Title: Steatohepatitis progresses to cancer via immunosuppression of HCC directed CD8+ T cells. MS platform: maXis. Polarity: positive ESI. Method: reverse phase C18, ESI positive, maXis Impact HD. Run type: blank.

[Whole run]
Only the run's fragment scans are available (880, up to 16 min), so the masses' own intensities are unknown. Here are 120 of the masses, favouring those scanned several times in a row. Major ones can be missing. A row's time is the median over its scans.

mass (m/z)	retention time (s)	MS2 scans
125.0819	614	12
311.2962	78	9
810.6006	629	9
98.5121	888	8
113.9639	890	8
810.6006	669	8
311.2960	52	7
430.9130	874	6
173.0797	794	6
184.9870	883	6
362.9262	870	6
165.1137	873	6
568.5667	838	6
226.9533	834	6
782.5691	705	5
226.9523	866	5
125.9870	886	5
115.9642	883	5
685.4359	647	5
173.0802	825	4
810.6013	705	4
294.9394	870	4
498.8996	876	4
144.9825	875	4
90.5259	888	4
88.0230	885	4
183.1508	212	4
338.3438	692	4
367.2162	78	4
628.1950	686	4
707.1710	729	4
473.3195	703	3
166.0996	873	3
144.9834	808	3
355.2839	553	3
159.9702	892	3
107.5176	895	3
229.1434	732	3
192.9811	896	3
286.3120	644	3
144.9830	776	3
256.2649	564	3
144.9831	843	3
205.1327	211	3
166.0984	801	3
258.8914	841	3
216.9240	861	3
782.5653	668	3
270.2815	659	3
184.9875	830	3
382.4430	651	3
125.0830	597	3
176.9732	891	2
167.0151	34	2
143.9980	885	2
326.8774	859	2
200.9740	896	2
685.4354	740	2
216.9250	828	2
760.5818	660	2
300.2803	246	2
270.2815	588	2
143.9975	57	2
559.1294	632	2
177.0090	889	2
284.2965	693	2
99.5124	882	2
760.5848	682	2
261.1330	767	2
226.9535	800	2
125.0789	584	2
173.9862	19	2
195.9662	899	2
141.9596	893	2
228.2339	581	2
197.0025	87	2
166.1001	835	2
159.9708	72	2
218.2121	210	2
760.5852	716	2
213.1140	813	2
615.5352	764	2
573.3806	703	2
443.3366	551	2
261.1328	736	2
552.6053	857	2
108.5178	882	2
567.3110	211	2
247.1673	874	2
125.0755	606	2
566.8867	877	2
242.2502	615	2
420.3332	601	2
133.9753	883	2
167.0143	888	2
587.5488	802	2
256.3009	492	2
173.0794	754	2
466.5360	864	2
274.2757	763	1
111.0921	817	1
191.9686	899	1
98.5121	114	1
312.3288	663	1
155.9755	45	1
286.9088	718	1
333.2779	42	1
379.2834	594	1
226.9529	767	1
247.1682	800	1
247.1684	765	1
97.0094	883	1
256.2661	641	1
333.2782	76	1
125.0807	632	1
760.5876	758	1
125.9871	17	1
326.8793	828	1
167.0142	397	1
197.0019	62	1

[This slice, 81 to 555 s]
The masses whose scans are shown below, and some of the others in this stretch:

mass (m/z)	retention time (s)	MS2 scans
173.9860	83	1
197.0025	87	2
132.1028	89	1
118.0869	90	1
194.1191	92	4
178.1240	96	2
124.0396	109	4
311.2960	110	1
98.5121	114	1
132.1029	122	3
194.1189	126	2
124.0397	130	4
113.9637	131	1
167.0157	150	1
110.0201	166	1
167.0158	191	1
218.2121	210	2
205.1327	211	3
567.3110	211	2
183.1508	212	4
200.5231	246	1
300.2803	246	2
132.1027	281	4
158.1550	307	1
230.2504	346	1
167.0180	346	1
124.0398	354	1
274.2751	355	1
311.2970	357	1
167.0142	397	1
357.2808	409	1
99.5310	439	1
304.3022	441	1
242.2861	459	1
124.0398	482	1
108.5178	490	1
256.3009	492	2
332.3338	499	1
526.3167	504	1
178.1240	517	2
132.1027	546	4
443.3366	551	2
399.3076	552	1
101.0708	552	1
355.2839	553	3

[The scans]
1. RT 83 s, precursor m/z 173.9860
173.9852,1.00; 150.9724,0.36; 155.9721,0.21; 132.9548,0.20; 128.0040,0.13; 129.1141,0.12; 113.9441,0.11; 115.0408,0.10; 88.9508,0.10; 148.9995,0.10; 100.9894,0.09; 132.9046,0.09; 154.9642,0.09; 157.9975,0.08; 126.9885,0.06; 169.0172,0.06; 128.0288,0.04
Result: Tentative composition C5H4NO4S+. This scan alone may not settle the call.

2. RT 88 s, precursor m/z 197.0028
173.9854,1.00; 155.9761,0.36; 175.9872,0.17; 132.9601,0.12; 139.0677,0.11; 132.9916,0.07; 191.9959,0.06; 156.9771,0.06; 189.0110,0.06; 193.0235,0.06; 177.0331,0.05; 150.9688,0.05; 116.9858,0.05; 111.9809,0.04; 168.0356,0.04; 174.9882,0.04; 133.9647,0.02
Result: Reads as inorganic or metal-containing ion. Confidence 0.80.

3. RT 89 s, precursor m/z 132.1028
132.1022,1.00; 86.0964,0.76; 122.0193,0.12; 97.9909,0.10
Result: Ion C6H14NO2+, likely [M+H]+ of C6H13NO2; structure open. Confidence 0.89. Class: Carboxylic acids and derivatives.
Candidates for C6H13NO2 [M+H]+, with the chance of each: 26% Isoleucine, CCC(C)C(N)C(=O)O; 4% Leucine, CC(C)CC(N)C(=O)O; 70% something else
Peak formulas, by exact mass: 132.1022 = C6H14NO2+ precursor; 86.0964 = C5H12N+ loss of CH2O2

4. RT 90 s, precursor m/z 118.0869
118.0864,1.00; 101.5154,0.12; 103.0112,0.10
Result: The ion is C5H12NO2+. This scan alone may not settle the call.

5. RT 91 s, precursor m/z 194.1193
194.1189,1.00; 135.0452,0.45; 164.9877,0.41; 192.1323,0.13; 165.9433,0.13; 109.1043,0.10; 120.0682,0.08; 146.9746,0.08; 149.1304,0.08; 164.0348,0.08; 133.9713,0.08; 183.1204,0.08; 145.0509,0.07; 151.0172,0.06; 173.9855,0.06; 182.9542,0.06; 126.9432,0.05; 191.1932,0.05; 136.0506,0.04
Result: The ion is C11H16NO2+. This scan alone may not settle the call.

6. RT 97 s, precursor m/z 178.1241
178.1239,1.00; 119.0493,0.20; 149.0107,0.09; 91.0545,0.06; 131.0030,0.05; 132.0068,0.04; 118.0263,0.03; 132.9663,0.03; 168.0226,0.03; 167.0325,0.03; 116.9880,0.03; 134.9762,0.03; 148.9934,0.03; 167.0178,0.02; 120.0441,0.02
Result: The ion is C11H16NO+.

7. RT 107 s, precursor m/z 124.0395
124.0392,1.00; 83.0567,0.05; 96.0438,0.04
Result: The ion is C6H6NO2+. This scan alone may not settle the call.

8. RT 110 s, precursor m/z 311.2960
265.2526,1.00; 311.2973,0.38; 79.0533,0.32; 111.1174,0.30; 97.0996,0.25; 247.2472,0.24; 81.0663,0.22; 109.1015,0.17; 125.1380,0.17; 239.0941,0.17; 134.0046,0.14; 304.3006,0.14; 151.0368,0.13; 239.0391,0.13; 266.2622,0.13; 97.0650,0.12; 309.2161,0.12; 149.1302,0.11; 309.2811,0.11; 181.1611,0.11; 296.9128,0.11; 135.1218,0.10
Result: Likely the lipid FA 18:1 ethyl ester (C20H38O2, [M+H]+). Confidence 0.90.
Peak formulas, by exact mass: 311.2973 = C20H39O2+ precursor; 265.2526 = C18H33O+ loss of C2H6O; 111.1174 = C8H15+; 109.1015 = C8H13+; 97.0996 = C7H13+; 97.0650 = C6H9O+; 79.0533 = C6H7+

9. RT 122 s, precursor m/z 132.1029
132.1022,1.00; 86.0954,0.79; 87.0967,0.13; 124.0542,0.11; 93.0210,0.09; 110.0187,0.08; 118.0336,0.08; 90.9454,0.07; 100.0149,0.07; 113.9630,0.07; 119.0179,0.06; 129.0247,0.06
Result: Ion C6H14NO2+, likely [M+H]+ of C6H13NO2; structure open. Confidence 0.88. Class: Carboxylic acids and derivatives.
Candidates for C6H13NO2 [M+H]+, with the chance of each: 26% Leucine, CC(C)CC(N)C(=O)O; 3% Isoleucine, CCC(C)C(N)C(=O)O; 71% something else
Peak formulas, by exact mass: 132.1022 = C6H14NO2+ precursor; 86.0954 = C5H12N+ loss of CH2O2

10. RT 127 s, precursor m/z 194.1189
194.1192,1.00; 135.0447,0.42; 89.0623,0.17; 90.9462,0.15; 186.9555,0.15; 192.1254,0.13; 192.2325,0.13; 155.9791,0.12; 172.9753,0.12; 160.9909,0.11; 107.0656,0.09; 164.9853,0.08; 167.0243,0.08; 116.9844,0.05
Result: Tentative composition C11H16NO2+. This scan alone may not settle the call.

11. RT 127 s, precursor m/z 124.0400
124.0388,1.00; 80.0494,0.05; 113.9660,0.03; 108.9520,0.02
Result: Ion C6H6NO2+, likely [M+H]+ of C6H5NO2; structure open.

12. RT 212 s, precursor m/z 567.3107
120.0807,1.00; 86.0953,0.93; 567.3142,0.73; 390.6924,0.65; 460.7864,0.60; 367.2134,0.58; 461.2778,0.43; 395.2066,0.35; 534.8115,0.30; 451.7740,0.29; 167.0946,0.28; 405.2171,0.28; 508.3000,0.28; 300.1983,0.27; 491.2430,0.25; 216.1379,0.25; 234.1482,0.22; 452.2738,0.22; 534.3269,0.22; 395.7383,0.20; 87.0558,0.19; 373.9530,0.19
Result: Low-mass fragments fit 87.0558 C3H7N2O+, 86.0953 C5H12N+. Formula: undetermined. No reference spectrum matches.

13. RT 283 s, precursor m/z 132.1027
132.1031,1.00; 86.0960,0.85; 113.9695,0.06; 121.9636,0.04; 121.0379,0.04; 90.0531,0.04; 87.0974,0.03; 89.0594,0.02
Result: Ion C6H14NO2+, likely [M+H]+ of C6H13NO2; structure open. Confidence 0.98. Class: Carboxylic acids and derivatives.
Candidates for C6H13NO2 [M+H]+, with the chance of each: 7% 2-(propylamino)propanoic acid, CCCNC(C)C(=O)O; 7% Leucine, CC(C)CC(N)C(=O)O; 86% something else
Peak formulas, by exact mass: 132.1031 = C6H14NO2+ precursor; 90.0531 = C3H8NO2+ loss of C3H6; 86.0960 = C5H12N+ loss of CH2O2

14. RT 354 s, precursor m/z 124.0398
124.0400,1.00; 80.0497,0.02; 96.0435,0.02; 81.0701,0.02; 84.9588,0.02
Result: Ion C6H6NO2+, likely [M+H]+ of C6H5NO2; structure open. Confidence 0.94.
Candidates, with the chance of each: 11% nicotinic acid, O=C(O)c1cccnc1 as [M+H]+; 5% Isonicotinic acid, O=C(O)c1ccncc1 as [M+H]+; 4% 4-hydroxy-1-methylpyrrole-3-carboxylic acid, Cn1cc(O)c(C(=O)O)c1 as [M+H-H2O]+; 4% 2-hydroxy-1-methylpyrrole-3-carboxylic acid, Cn1ccc(C(=O)O)c1O as [M+H-H2O]+; 76% something else
Peak formulas, by exact mass: 124.0400 = C6H6NO2+ precursor; 96.0435 = C5H6NO+ loss of CO; 80.0497 = C5H6N+ loss of CO2

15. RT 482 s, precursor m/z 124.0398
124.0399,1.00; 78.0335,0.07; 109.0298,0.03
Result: Ion C6H6NO2+, likely [M+H]+ of C6H5NO2; structure open. Confidence 0.98.
Candidates for C6H5NO2 [M+H]+, with the chance of each: 34% Picolinic acid, O=C(O)c1ccccn1; 66% something else
Peak formulas, by exact mass: 124.0399 = C6H6NO2+ precursor; 78.0335 = C5H4N+ loss of CH2O2

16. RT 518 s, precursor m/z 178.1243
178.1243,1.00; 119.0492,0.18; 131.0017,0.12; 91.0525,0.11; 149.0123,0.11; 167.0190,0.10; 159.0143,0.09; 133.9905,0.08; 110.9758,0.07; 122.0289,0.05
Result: Tentative composition C11H16NO+. This scan alone may not settle the call.

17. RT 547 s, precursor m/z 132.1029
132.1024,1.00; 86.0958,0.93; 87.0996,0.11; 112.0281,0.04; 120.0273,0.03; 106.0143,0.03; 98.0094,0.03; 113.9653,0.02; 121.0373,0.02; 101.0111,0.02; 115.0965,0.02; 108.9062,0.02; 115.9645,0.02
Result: Ion C6H14NO2+, likely [M+H]+ of C6H13NO2; structure open. Confidence 0.92. Class: Carboxylic acids and derivatives. This scan alone may not settle the call.
Candidates for C6H13NO2 [M+H]+, with the chance of each: 41% Leucine, CC(C)CC(N)C(=O)O; 8% Isoleucine, CCC(C)C(N)C(=O)O; 51% something else
Peak formulas, by exact mass: 132.1024 = C6H14NO2+ precursor; 86.0958 = C5H12N+ loss of CH2O2

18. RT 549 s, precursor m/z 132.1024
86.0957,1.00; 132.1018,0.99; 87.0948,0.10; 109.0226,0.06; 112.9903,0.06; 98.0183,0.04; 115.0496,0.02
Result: Tentatively Leucine, CC(C)CC(N)C(=O)O or a related isomer (C6H13NO2, [M+H]+). Confidence 0.65. Class: Carboxylic acids and derivatives.
Peak formulas, by exact mass: 132.1018 = C6H14NO2+ precursor; 86.0957 = C5H12N+ loss of CH2O2

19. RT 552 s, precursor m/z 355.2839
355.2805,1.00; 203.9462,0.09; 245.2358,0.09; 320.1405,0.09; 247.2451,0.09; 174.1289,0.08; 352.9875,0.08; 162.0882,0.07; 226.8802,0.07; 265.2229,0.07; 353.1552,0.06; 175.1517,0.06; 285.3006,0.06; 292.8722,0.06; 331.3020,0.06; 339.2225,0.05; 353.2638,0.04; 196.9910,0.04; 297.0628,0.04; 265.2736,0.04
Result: The ion is C21H39O4+. This scan alone may not settle the call.

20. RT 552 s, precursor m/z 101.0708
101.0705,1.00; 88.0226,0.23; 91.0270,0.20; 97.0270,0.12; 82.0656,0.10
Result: Tentative composition C4H9N2O+. This scan alone may not settle the call.

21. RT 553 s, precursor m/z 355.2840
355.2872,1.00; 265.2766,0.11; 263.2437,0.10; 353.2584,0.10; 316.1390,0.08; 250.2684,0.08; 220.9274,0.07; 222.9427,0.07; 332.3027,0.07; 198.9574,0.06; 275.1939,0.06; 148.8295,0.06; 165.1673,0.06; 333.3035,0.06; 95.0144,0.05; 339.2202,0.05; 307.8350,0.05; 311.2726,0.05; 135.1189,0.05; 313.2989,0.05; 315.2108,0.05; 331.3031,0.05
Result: The ion is C21H39O4+. This scan alone may not settle the call.

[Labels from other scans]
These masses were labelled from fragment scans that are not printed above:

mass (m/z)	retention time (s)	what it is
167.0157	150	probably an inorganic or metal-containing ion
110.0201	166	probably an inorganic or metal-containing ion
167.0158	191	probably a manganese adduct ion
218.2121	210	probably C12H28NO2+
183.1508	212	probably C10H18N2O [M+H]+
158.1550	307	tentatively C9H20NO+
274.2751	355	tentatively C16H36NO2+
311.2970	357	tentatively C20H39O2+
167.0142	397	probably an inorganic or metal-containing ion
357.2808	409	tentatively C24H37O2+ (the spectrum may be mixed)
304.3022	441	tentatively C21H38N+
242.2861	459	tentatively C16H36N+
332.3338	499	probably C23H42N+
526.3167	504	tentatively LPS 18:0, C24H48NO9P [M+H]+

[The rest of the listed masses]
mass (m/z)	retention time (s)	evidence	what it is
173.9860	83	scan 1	tentatively C5H4NO4S+
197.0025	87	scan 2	probably an inorganic or metal-containing ion
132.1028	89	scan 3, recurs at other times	probably C6H13NO2 [M+H]+ (perhaps background, or a peak's tail)
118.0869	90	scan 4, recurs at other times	probably C5H12NO2+ (perhaps background, or a peak's tail)
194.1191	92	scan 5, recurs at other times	probably C11H16NO2+ (perhaps background, or a peak's tail)
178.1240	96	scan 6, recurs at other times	probably C11H16NO+ (perhaps background, or a peak's tail)
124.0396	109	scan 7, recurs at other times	probably C6H6NO2+ (perhaps background, or a peak's tail)
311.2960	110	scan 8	likely FA 18:1 ethyl ester, C20H38O2 [M+H]+
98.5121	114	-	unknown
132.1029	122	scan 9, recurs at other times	probably C6H13NO2 [M+H]+ (perhaps background, or a peak's tail)
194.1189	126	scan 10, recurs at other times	tentatively C11H16NO2+ (perhaps background, or a peak's tail)
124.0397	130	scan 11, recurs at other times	probably C6H5NO2 [M+H]+ (perhaps background, or a peak's tail)
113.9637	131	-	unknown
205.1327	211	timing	probably [M+Na]+ of the molecule that gives 183.1508 (C10H18N2O)
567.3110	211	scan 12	unknown
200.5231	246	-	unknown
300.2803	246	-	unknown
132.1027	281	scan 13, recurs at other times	probably C6H13NO2 [M+H]+ (perhaps background, or a peak's tail)
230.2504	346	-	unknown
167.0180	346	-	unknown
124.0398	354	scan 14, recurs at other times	probably C6H5NO2 [M+H]+ (perhaps background, or a peak's tail)
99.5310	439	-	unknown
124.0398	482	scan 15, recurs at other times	probably C6H5NO2 [M+H]+ (perhaps background, or a peak's tail)
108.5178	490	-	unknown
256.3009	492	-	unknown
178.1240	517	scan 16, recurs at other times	tentatively C11H16NO+ (perhaps background, or a peak's tail)
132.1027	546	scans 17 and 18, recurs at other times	tentatively Leucine or an isomer, C6H13NO2 [M+H]+ (perhaps background, or a peak's tail)
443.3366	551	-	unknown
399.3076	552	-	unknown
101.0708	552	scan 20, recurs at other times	tentatively C4H9N2O+ (perhaps background, or a peak's tail)
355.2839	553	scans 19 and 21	probably C21H39O4+

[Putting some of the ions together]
- At 212 s, 2 masses probably come from one molecule, C10H18N2O: 183.1508 [M+H]+ and 205.1327 [M+Na]+.